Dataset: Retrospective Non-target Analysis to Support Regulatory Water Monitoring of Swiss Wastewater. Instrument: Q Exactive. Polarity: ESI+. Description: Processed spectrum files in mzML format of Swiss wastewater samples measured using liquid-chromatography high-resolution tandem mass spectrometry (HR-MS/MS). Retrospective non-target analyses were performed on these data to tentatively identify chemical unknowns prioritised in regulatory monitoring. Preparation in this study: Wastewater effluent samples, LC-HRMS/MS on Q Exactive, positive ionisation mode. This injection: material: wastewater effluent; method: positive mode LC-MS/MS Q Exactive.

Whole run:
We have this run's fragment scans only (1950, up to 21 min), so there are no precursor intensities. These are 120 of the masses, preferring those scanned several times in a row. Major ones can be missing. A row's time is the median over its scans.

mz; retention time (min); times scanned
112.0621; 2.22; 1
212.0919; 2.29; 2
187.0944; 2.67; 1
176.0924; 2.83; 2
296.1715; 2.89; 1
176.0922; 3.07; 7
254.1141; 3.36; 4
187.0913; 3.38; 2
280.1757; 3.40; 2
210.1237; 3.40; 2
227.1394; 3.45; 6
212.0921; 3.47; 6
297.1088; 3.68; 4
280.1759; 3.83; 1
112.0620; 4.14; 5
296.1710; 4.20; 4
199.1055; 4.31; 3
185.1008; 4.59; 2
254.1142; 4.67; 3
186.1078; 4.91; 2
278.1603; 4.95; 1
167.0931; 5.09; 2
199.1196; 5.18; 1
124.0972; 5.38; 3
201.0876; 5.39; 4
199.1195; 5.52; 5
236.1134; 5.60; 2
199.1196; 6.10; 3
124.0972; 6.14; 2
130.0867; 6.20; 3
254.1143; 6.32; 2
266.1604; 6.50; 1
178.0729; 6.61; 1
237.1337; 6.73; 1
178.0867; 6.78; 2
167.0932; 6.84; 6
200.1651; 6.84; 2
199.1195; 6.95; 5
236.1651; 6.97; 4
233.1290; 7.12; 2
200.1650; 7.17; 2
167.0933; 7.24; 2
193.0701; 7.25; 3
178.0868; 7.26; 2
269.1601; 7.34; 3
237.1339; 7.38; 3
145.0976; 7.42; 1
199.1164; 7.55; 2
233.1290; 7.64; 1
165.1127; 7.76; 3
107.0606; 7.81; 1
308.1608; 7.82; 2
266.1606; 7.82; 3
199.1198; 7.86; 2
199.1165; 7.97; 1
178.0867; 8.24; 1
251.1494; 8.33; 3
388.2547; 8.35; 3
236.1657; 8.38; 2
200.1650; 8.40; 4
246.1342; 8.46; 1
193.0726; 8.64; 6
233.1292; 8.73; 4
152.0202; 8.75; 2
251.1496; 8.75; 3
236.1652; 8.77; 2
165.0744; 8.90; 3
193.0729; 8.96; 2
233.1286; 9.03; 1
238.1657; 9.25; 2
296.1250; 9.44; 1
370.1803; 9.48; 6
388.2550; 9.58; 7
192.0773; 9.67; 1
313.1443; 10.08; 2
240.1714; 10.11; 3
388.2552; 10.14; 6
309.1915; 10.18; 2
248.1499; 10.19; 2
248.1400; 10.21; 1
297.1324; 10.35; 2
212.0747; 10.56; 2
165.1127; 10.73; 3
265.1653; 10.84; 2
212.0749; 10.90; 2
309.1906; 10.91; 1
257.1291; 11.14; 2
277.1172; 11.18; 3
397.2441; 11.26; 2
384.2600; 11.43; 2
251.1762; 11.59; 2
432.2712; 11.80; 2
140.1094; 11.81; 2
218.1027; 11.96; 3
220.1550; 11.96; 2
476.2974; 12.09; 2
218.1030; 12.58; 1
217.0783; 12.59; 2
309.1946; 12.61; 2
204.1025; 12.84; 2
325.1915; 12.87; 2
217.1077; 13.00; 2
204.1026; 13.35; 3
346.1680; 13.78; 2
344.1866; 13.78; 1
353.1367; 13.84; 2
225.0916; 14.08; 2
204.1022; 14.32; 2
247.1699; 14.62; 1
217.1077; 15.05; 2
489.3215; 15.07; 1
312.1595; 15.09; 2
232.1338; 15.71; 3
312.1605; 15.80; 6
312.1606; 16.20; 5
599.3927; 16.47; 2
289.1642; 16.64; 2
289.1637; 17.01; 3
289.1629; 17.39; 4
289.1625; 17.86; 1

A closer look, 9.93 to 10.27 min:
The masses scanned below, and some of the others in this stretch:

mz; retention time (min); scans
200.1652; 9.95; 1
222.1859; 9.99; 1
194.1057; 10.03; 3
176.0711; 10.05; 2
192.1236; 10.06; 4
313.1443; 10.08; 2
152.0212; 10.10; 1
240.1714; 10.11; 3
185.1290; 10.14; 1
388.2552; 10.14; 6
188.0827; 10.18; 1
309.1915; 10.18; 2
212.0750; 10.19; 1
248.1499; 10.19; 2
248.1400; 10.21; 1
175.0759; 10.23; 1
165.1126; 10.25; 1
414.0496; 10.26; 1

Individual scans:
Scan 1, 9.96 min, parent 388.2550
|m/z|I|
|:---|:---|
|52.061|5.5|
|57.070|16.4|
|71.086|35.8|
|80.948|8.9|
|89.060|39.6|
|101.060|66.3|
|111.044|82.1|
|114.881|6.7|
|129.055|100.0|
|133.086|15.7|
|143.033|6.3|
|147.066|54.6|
Reads as magnesium adduct ion (MgC18H38NO6+). Estimated probability 0.58.

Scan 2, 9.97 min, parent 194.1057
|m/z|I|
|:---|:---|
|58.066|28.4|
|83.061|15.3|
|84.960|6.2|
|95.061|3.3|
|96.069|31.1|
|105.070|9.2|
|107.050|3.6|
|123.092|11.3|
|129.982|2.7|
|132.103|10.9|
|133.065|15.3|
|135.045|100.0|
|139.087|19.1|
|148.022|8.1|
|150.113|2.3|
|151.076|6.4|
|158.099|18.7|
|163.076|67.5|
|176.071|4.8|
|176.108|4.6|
Fragments with one fitting formula: 139.087 C7H11N2O+, 123.092 C7H11N2+, 83.061 C4H7N2+, 58.066 C3H8N+.

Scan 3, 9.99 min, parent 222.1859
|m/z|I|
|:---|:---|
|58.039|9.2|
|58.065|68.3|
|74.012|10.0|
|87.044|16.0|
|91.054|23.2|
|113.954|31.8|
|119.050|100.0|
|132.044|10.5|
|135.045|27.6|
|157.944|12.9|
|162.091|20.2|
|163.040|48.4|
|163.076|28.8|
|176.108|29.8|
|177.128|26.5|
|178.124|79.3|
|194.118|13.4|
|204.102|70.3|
C14H24NO+; most likely C14H23NO as [M+H]+. No structure assigned.

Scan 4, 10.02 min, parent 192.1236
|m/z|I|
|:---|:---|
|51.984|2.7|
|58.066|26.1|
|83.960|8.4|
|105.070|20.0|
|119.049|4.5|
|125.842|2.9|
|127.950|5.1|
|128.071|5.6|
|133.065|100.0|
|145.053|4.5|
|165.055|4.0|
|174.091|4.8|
Ion formula probably C8H18NO4+. This spectrum alone may not be enough to confirm it.

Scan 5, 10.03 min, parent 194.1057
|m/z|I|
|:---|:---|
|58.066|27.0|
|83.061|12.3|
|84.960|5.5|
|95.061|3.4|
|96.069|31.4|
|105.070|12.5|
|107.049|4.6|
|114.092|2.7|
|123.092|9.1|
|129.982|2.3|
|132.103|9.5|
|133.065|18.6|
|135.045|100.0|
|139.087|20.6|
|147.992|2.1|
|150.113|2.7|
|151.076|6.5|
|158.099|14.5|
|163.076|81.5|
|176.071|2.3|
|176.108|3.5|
Fragments with one fitting formula: 151.076 C9H11O2+, 139.087 C7H11N2O+, 123.092 C7H11N2+, 83.061 C4H7N2+, 58.066 C3H8N+.

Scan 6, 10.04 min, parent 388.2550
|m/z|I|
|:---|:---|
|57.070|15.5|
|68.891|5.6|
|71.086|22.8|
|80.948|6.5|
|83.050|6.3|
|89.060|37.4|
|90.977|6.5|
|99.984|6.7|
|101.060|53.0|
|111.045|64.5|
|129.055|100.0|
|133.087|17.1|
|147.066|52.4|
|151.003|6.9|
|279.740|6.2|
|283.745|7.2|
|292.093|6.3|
Reads as magnesium adduct ion (MgC18H38NO6+). Estimated probability 0.58.

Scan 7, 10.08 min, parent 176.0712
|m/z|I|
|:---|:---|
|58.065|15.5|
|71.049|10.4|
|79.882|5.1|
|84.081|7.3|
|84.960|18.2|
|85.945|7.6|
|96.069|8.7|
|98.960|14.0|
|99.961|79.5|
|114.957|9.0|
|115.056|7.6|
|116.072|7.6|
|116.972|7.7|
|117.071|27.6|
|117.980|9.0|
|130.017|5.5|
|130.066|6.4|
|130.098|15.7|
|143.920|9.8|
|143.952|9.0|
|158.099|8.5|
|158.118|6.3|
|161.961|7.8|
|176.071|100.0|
Ion formula probably C10H10NO2+. This spectrum alone may not be enough to confirm it.

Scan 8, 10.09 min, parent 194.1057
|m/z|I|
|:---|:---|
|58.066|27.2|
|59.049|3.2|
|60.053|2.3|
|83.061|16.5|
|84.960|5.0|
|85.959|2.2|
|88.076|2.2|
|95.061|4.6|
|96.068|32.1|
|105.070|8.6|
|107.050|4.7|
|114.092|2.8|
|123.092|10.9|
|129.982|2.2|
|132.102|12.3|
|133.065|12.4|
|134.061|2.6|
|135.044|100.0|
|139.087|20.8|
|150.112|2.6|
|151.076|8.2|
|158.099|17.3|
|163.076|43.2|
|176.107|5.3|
Fragments with one fitting formula: 139.087 C7H11N2O+, 123.092 C7H11N2+, 83.061 C4H7N2+, 58.066 C3H8N+.

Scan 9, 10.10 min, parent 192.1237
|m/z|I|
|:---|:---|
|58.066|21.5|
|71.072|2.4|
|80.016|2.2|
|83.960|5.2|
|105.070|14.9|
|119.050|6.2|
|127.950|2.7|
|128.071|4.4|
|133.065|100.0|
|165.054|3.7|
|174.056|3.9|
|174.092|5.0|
Ion formula probably C8H18NO4+. This spectrum alone may not be enough to confirm it.

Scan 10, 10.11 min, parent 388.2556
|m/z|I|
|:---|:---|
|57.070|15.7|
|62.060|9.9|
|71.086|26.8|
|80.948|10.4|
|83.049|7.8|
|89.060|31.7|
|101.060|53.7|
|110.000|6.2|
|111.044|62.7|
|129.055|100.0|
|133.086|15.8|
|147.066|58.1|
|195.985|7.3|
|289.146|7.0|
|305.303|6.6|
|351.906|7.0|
Reads as magnesium adduct ion (MgC18H38NO6+). Estimated probability 0.58.

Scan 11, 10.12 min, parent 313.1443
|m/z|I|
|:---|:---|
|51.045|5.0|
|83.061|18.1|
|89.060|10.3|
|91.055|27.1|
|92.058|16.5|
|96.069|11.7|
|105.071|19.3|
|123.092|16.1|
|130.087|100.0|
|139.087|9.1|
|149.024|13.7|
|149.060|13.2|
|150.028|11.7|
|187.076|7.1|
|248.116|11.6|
Fragments with one fitting formula: 139.087 C7H11N2O+, 130.087 C6H12NO2+, 123.092 C7H11N2+, 105.071 C8H9+, 91.055 C7H7+, 89.060 C4H9O2+, 83.061 C4H7N2+.

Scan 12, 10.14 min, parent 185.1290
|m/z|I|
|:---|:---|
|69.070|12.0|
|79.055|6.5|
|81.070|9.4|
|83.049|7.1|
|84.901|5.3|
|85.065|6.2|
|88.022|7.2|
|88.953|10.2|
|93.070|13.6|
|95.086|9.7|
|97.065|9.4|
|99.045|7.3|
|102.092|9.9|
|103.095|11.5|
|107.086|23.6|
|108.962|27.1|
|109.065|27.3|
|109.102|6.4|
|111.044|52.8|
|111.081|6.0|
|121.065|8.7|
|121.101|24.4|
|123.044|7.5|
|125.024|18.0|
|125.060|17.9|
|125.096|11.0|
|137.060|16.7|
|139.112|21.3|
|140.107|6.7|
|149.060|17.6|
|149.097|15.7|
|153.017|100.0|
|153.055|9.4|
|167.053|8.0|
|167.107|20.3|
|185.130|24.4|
Ion formula probably C9H17N2O2+. This scan alone may not settle the call.

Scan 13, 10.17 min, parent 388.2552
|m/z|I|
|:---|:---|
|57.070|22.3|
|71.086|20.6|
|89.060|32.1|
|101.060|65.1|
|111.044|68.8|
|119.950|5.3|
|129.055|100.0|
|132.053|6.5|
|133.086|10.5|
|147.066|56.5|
Reads as magnesium adduct ion (MgC18H38NO6+). Estimated probability 0.58.

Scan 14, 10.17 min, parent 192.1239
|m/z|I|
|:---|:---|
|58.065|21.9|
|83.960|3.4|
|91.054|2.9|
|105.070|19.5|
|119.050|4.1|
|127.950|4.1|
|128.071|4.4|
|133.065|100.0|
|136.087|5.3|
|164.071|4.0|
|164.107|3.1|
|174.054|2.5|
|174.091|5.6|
Ion formula probably C8H18NO4+. This spectrum alone may not be enough to confirm it.

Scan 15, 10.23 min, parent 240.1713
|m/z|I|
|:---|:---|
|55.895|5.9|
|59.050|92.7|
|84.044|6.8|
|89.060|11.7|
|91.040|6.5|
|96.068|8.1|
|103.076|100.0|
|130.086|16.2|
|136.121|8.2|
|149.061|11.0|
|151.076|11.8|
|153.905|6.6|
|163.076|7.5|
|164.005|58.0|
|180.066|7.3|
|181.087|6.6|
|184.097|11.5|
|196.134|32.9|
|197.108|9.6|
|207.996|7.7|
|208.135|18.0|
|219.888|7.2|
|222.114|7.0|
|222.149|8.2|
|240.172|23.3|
Composition C12H22N3O2+; not identified further. This scan alone may not settle the call. Estimated probability 0.94.
Peak formulas, by exact mass:
- 59.050 C3H7O+ (loss of C9H15N3O)
- 84.044 C4H6NO+ (loss of C8H16N2O)
- 103.076 C5H11O2+ (loss of C7H11N3)
- 130.086 C6H12NO2+ (loss of C6H10N2)
- 151.076 C9H11O2+ (loss of C3H11N3)
- 196.134 C11H18NO2+ (loss of CH4N2)
- 240.172 precursor

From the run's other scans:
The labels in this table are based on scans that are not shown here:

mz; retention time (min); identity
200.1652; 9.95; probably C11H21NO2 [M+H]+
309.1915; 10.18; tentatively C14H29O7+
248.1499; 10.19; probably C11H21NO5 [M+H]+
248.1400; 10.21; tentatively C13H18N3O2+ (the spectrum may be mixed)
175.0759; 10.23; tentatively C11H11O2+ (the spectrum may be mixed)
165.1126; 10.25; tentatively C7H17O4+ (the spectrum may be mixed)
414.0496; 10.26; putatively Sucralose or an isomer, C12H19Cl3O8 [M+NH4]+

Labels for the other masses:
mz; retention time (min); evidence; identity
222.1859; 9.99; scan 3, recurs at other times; probably C14H23NO [M+H]+ (perhaps background, or a peak's tail)
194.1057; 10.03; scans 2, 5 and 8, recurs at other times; unknown (perhaps background, or a peak's tail)
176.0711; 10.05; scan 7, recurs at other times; tentatively C10H10NO2+ (perhaps background, or a peak's tail)
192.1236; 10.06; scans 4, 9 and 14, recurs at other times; tentatively C8H18NO4+ (perhaps background, or a peak's tail)
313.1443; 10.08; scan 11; unknown
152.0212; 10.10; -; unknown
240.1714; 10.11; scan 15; probably C12H22N3O2+
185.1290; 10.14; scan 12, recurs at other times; tentatively C9H17N2O2+ (perhaps background, or a peak's tail)
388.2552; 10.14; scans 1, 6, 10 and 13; probably a magnesium adduct ion
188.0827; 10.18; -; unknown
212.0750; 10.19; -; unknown